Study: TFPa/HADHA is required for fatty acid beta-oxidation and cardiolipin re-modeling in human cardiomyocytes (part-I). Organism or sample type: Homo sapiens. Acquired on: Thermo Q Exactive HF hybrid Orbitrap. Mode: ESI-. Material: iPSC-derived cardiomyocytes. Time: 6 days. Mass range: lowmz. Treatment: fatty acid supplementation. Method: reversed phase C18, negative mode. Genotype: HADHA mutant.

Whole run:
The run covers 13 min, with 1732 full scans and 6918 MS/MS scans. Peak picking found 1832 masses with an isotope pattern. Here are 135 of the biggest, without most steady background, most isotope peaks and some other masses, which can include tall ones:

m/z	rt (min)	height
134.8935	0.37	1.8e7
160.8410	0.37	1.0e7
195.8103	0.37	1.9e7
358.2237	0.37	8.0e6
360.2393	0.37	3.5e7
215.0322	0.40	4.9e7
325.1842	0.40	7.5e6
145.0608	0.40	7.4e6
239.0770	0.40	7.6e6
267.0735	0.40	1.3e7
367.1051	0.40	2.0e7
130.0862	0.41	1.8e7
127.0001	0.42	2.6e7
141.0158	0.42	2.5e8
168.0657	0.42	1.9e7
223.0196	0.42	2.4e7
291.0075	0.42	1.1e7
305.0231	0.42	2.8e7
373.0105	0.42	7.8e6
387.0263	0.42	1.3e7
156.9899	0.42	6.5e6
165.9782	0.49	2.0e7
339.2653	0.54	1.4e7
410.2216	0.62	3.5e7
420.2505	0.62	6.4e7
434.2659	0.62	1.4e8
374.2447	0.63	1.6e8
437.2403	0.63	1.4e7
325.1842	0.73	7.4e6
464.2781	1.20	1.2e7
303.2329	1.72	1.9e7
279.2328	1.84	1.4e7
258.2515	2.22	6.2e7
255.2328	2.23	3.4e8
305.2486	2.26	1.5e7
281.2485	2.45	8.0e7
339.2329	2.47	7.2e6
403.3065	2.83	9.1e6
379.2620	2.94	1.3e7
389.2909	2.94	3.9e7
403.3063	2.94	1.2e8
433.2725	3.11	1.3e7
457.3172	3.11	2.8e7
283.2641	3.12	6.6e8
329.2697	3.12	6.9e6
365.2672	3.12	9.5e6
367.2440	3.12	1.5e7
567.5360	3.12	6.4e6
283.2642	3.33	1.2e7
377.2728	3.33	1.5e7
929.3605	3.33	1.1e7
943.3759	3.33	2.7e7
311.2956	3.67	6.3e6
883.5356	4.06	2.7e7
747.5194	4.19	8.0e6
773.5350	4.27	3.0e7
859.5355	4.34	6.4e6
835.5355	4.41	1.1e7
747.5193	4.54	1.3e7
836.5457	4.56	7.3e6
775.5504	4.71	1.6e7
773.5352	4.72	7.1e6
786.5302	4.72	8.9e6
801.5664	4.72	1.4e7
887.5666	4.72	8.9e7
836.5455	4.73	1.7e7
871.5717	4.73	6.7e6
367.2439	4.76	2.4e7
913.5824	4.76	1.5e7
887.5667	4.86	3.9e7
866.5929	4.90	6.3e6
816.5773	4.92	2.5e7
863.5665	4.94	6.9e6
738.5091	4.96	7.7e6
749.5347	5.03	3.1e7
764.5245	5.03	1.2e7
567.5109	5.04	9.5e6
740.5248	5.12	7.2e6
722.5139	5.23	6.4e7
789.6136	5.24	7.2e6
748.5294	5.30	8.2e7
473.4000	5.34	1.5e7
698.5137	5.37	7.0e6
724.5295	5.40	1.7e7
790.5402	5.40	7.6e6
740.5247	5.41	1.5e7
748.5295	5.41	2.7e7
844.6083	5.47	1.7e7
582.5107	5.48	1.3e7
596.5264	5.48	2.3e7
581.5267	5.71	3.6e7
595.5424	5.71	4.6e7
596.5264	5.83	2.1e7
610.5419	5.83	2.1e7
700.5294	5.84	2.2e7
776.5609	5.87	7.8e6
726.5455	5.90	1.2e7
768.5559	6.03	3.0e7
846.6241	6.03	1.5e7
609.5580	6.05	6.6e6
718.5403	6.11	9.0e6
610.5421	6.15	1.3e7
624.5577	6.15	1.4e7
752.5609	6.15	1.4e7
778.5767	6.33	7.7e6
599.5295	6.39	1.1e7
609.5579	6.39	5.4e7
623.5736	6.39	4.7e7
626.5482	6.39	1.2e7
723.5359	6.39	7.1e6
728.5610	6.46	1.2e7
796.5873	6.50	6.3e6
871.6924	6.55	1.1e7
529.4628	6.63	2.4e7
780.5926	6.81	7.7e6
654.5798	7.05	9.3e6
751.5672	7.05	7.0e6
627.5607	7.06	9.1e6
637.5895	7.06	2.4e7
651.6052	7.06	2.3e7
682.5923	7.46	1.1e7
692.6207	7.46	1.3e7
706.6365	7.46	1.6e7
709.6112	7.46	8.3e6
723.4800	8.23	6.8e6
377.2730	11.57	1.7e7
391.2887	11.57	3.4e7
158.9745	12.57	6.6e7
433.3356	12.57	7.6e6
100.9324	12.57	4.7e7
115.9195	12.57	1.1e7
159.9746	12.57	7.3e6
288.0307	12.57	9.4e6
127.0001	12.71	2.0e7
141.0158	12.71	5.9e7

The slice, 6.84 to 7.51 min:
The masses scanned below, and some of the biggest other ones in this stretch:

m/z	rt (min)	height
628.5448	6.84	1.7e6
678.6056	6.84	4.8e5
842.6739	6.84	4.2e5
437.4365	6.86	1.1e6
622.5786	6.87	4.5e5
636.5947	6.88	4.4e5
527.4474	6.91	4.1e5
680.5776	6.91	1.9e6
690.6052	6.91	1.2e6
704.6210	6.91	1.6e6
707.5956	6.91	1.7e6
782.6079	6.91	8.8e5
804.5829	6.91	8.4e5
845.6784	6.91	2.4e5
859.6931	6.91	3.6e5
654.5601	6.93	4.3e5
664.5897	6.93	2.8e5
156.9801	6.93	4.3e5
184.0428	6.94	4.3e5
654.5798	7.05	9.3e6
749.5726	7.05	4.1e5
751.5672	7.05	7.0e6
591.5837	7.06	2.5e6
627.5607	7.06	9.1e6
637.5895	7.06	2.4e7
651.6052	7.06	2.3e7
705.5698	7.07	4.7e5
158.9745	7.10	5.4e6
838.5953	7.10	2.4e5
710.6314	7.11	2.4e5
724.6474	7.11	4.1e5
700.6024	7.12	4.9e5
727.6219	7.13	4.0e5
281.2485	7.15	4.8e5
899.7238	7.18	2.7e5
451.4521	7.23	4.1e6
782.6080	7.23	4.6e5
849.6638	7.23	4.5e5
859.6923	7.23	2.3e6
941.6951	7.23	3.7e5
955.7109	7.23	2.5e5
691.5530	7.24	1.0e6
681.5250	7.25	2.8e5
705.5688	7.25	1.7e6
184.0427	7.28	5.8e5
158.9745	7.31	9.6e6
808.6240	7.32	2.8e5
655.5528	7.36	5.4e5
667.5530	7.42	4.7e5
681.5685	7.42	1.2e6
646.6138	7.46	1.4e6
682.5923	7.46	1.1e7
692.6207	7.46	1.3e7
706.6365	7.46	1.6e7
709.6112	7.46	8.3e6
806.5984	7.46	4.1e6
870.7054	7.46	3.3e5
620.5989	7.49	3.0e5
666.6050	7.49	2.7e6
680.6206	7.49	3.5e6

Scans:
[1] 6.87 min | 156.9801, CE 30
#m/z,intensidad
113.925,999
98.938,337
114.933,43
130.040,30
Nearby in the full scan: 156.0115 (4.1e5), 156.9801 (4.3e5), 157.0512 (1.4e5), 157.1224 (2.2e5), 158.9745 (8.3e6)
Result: Likely inorganic or metal-containing ion. Estimated probability 0.80. The spectrum may be mixed.

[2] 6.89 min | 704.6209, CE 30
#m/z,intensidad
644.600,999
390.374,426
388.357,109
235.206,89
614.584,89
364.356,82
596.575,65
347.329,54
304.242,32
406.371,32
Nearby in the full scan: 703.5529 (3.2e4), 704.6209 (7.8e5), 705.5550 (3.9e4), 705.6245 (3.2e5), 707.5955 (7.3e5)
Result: Tentatively the lipid Cer 42:3;O2 (C42H79NO3, [M+CH3COO]-). Estimated probability 0.61.
Peak assignments: m/z 644.600 C42H78NO3- loss of C2H4O2; m/z 390.374 C26H48NO-; m/z 388.357 C26H46NO-; m/z 235.206 C16H27O-

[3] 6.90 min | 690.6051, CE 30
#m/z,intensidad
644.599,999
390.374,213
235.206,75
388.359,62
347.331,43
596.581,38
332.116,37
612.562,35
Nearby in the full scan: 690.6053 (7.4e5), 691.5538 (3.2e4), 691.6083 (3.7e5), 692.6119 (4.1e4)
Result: Elutes with scan 2, and the two masses fit one molecule, C42H79NO3, as [M+CH3COO]- there and [M+HCOO]- here. The ion is then C43H80NO5-.
Peak assignments: m/z 644.599 C42H78NO3- loss of CH2O2; m/z 390.374 C26H48NO-; m/z 388.359 C26H46NO-; m/z 347.331 C24H43O-

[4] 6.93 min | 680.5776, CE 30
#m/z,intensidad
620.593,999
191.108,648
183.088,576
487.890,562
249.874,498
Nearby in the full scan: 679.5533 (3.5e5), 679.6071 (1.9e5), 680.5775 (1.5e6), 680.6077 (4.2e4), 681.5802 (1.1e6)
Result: Comes out with scan 2, and together they fit one molecule, C42H79NO3, as [M+CH3COO]- there and [M+Cl]- here. Without that clue: Likely inorganic or metal-containing ion. Estimated probability 0.65.

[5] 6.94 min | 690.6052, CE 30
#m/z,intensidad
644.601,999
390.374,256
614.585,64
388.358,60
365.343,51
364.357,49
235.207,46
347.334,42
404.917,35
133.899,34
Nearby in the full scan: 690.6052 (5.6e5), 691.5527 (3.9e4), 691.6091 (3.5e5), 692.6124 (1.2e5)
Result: Elutes with scan 2, and the two masses fit one molecule, C42H79NO3, as [M+CH3COO]- there and [M+HCOO]- here. That would make the ion C43H80NO5-.

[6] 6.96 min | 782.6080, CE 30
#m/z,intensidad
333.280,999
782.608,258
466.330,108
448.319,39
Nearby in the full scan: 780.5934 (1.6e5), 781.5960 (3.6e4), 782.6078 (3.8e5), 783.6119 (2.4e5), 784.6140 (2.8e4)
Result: Likely formula C45H86NO7P ([M-H]-, ion C45H85NO7P-). Estimated probability 0.92. Class: Glycerophospholipids. This scan alone may not settle the call.
Peak assignments: m/z 782.608 C45H85NO7P- precursor; m/z 466.330 C23H49NO6P-; m/z 333.280 C22H37O2-

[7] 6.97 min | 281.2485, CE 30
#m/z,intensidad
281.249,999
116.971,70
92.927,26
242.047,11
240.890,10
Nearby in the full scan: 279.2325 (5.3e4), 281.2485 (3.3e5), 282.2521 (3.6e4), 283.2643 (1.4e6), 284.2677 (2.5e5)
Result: Likely inorganic or metal-containing ion. This scan alone may not settle the call. Estimated probability 0.78.

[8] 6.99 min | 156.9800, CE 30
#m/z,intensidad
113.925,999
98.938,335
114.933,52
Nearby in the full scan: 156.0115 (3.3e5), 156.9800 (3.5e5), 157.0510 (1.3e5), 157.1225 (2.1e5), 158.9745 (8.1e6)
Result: Likely inorganic or metal-containing ion. Estimated probability 0.80. The spectrum may be mixed.

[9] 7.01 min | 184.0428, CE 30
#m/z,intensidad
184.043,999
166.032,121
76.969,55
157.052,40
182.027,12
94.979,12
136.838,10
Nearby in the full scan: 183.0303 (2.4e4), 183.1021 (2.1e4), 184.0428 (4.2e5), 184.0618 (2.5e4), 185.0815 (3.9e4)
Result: Mass differences fit H2O to 166.032. Formula: undetermined. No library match.

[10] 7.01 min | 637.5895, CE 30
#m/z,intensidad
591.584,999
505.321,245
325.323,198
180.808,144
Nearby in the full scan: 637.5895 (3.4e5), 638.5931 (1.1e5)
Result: The ion is C39H77N2O4-. This scan alone may not settle the call. Estimated probability 0.98.
Peak assignments: m/z 591.584 C38H75N2O2- loss of CH2O2

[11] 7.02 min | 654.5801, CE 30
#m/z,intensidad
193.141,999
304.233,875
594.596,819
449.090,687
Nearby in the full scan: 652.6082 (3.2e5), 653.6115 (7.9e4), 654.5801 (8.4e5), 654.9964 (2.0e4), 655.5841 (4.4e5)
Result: Appears at about the same time as scan 10, and together they fit one molecule, C38H76N2O2, as [M+HCOO]- there and [M+NO3]- here. From this scan alone: Likely inorganic or metal-containing ion. This scan alone may not settle the call. Estimated probability 0.78.

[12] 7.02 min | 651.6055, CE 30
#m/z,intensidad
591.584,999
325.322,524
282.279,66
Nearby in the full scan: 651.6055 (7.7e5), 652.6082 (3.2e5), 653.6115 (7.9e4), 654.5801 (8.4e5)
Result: Appears at about the same time as scan 10, and together they fit one molecule, C38H76N2O2, as [M+HCOO]- there and [M+CH3COO]- here. The ion is then C40H79N2O4-.
Peak assignments: m/z 591.584 C38H75N2O2- loss of C2H4O2; m/z 325.322 C20H41N2O-; m/z 282.279 C18H36NO-
Structure candidates for C38H76N2O2 [M+CH3COO]-, most likely first: CCCCCCCCCCCCCCCCCC(=O)NCCNC(=O)CCCCCCCCCCCCCCCCC 46%; CCCCCCCCCCCCCCCC(C)C(=O)NCCNC(=O)C(C)CCCCCCCCCCCCCCC 4%; none of these 50%

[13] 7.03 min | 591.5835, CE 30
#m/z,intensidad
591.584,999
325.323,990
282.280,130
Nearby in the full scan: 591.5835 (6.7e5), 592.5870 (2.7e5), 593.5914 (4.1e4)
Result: Comes out with scan 12, and the two masses fit one molecule, C38H76N2O2, as [M+CH3COO]- there and [M-H]- here. So this ion is probably C38H75N2O2-.
Peak assignments: m/z 591.584 C38H75N2O2- precursor; m/z 325.323 C20H41N2O-; m/z 282.280 C18H36NO-
Structure candidates for C38H76N2O2 [M-H]-, most likely first: CCCCCCCCCCCCCCCCCC(=O)NCCNC(=O)CCCCCCCCCCCCCCCCC 46%; none of these 54%

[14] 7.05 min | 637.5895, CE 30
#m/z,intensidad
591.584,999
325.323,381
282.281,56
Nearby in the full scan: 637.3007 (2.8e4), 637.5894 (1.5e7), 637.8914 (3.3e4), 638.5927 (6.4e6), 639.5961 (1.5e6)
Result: Comes out with scan 12, and together they fit one molecule, C38H76N2O2, as [M+CH3COO]- there and [M+HCOO]- here. The ion is then C39H77N2O4-.
Peak assignments: m/z 591.584 C38H75N2O2- loss of CH2O2; m/z 325.323 C20H41N2O-; m/z 282.281 C18H36NO-

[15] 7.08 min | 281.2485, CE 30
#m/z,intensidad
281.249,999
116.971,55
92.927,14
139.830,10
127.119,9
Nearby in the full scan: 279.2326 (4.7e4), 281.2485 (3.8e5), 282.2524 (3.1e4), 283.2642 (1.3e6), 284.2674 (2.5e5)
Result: Likely inorganic or metal-containing ion. This scan alone may not settle the call. Estimated probability 0.78.

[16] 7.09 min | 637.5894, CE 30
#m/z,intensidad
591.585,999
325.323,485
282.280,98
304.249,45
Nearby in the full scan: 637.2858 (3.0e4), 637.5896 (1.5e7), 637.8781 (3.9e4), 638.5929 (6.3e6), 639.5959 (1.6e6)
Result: Comes out with scan 12, and together they fit one molecule, C38H76N2O2, as [M+CH3COO]- there and [M+HCOO]- here. So this ion is probably C39H77N2O4-.

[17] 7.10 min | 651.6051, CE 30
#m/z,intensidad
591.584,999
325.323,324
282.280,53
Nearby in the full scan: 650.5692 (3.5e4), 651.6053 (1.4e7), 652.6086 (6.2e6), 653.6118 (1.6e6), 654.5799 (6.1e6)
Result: Appears at about the same time as scan 10, and the two masses fit one molecule, C38H76N2O2, as [M+HCOO]- there and [M+CH3COO]- here. The ion is then C40H79N2O4-.
Peak assignments: m/z 591.584 C38H75N2O2- loss of C2H4O2; m/z 325.323 C20H41N2O-; m/z 282.280 C18H36NO-
Structure candidates for C38H76N2O2 [M+CH3COO]-, most likely first: CCCCCCCCCCCCCCCCCC(=O)NCCNC(=O)CCCCCCCCCCCCCCCCC 46%; CCCCCCCCCCCCCCCC(C)C(=O)NCCNC(=O)C(C)CCCCCCCCCCCCCCC 4%; none of these 50%

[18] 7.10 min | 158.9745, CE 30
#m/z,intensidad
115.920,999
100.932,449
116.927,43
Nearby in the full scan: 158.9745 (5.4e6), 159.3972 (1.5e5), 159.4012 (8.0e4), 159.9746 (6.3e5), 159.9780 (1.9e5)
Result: Likely inorganic or metal-containing ion. Estimated probability 0.80.

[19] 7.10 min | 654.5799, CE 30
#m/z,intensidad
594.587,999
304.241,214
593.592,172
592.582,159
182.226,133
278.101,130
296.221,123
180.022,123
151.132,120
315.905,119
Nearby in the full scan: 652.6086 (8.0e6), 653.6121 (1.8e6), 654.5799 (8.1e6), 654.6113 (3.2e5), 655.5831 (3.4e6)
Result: Appears at about the same time as scan 12, and the two masses fit one molecule, C38H76N2O2, as [M+CH3COO]- there and [M+NO3]- here. Without that clue: Likely inorganic or metal-containing ion. This scan alone may not settle the call. Estimated probability 0.78.

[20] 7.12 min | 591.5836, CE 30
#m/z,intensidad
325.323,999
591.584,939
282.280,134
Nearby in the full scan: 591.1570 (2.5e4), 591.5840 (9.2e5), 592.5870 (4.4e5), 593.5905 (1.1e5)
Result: Appears at about the same time as scan 12, and together they fit one molecule, C38H76N2O2, as [M+CH3COO]- there and [M-H]- here. The ion is then C38H75N2O2-.
Peak assignments: m/z 591.584 C38H75N2O2- precursor; m/z 325.323 C20H41N2O-; m/z 282.280 C18H36NO-
Structure candidates for C38H76N2O2 [M-H]-, most likely first: CCCCCCCCCCCCCCCCCC(=O)NCCNC(=O)CCCCCCCCCCCCCCCCC 46%; none of these 54%

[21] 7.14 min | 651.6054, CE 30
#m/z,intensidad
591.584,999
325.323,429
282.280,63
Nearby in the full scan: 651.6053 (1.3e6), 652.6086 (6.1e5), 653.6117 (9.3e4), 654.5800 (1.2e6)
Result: Comes out with scan 10, and together they fit one molecule, C38H76N2O2, as [M+HCOO]- there and [M+CH3COO]- here. The ion is then C40H79N2O4-.
Peak assignments: m/z 591.584 C38H75N2O2- loss of C2H4O2; m/z 325.323 C20H41N2O-; m/z 282.280 C18H36NO-

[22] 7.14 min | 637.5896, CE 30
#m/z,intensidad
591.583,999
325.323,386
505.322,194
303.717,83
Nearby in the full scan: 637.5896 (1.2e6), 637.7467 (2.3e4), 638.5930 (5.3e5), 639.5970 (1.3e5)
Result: Elutes with scan 12, and together they fit one molecule, C38H76N2O2, as [M+CH3COO]- there and [M+HCOO]- here. The ion is then C39H77N2O4-.
Peak assignments: m/z 591.583 C38H75N2O2- loss of CH2O2; m/z 325.323 C20H41N2O-

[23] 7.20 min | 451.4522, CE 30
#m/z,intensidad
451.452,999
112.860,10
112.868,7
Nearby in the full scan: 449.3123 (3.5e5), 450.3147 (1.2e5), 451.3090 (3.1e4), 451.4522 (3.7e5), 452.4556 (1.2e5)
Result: Ion formula probably C30H59O2-.

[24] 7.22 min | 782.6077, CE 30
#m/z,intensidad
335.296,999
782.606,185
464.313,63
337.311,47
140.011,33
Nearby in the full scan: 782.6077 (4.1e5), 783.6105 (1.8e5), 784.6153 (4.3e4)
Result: Likely formula C45H86NO7P ([M-H]-, ion C45H85NO7P-). Estimated probability 0.99.
Peak assignments: m/z 782.606 C45H85NO7P- precursor; m/z 464.313 C23H47NO6P-; m/z 337.311 C22H41O2-; m/z 335.296 C22H39O2-

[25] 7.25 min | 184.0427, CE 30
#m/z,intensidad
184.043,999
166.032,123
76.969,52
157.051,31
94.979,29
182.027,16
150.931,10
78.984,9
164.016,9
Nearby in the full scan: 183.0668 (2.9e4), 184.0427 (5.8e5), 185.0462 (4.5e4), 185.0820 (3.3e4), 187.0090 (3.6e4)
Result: Mass differences fit H2O to 166.032. Formula: undetermined. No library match.

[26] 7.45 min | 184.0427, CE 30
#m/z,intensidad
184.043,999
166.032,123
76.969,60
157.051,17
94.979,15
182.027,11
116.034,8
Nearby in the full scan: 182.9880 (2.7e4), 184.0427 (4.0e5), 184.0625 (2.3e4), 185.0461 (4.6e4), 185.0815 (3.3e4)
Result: Mass differences fit H2O to 166.032. Formula: undetermined. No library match.

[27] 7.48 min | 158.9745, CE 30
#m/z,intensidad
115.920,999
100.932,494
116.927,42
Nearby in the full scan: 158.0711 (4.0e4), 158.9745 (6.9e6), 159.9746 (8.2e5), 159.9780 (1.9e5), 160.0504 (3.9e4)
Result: Likely inorganic or metal-containing ion. Estimated probability 0.80.

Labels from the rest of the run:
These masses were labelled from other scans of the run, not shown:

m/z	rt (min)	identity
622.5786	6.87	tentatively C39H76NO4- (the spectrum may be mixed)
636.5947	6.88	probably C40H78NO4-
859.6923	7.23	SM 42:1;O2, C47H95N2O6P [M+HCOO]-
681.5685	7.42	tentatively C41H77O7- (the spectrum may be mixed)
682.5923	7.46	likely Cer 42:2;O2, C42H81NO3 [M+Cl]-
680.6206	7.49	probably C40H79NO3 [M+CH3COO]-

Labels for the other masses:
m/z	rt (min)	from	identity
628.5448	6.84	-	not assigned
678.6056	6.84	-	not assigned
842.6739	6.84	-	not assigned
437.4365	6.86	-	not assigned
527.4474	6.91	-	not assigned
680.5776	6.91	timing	probably [M+Cl]- of the molecule that gives 704.6210 (tentatively Cer 42:3;O2)
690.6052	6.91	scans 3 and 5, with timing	probably [M+HCOO]- of the molecule that gives 704.6210 (tentatively Cer 42:3;O2)
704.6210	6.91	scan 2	tentatively Cer 42:3;O2, C42H79NO3 [M+CH3COO]-
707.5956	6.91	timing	probably [M+NO3]- of the molecule that gives 704.6210 (tentatively Cer 42:3;O2)
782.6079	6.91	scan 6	probably C45H86NO7P [M-H]-
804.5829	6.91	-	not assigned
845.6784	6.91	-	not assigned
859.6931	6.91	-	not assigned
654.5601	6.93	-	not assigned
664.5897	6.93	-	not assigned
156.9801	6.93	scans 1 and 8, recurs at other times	probably an inorganic or metal-containing ion (perhaps background, or a peak's tail)
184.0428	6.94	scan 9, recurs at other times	not assigned (perhaps background, or a peak's tail)
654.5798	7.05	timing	probably [M+NO3]- of the molecule that gives 651.6052 (C38H76N2O2)
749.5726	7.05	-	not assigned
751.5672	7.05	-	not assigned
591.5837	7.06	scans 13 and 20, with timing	probably [M-H]- of the molecule that gives 651.6052 (C38H76N2O2)
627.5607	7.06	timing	probably [M+Cl]- of the molecule that gives 651.6052 (C38H76N2O2)
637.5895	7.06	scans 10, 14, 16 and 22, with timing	probably [M+HCOO]- of the molecule that gives 651.6052 (C38H76N2O2)
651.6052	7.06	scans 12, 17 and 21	probably C38H76N2O2 [M+CH3COO]-
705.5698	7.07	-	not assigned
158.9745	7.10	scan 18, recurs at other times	probably an inorganic or metal-containing ion (perhaps background, or a peak's tail)
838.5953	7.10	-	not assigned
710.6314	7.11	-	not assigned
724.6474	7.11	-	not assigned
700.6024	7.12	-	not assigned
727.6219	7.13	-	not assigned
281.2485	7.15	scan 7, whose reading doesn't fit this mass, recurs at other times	not assigned (perhaps background, or a peak's tail)
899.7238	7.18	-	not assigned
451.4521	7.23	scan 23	tentatively C30H59O2-
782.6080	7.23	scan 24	probably C45H86NO7P [M-H]-
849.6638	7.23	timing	probably [M+Cl]- of the molecule that gives 859.6923 (SM 42:1;O2)
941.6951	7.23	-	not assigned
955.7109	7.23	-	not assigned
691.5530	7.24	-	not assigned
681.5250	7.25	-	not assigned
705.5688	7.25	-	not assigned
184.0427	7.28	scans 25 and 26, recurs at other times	not assigned (perhaps background, or a peak's tail)
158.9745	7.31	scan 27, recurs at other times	probably an inorganic or metal-containing ion (perhaps background, or a peak's tail)
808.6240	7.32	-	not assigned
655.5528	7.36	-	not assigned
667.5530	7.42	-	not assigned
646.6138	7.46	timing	probably [M-H]- of the molecule that gives 682.5923 (likely Cer 42:2;O2)
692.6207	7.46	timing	probably [M+HCOO]- of the molecule that gives 682.5923 (likely Cer 42:2;O2)
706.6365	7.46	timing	probably [M+CH3COO]- of the molecule that gives 682.5923 (likely Cer 42:2;O2)
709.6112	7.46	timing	probably [M+NO3]- of the molecule that gives 682.5923 (likely Cer 42:2;O2)
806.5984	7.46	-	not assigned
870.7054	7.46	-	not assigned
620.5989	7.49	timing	probably [M-H]- of the molecule that gives 680.6206 (C40H79NO3)
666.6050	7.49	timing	probably [M+HCOO]- of the molecule that gives 680.6206 (C40H79NO3)

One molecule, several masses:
- At 6.91 min, 4 masses probably come from one molecule, tentatively Cer 42:3;O2 (C42H79NO3): 704.6210 [M+CH3COO]-, 690.6052 [M+HCOO]-, 680.5776 [M+Cl]- and 707.5956 [M+NO3]-.
- At 7.06 min, 5 masses probably come from one molecule, C38H76N2O2: 651.6052 [M+CH3COO]-, 591.5837 [M-H]-, 637.5895 [M+HCOO]-, 627.5607 [M+Cl]- and 654.5798 [M+NO3]-.
- At 7.23 min, 2 masses probably come from one molecule, SM 42:1;O2 (C47H95N2O6P): 859.6923 [M+HCOO]- and 849.6638 [M+Cl]-.
- At 7.46 min, 5 masses probably come from one molecule, likely Cer 42:2;O2 (C42H81NO3): 682.5923 [M+Cl]-, 646.6138 [M-H]-, 692.6207 [M+HCOO]-, 706.6365 [M+CH3COO]- and 709.6112 [M+NO3]-.
- At 7.49 min, 3 masses probably come from one molecule, C40H79NO3: 680.6206 [M+CH3COO]-, 620.5989 [M-H]- and 666.6050 [M+HCOO]-.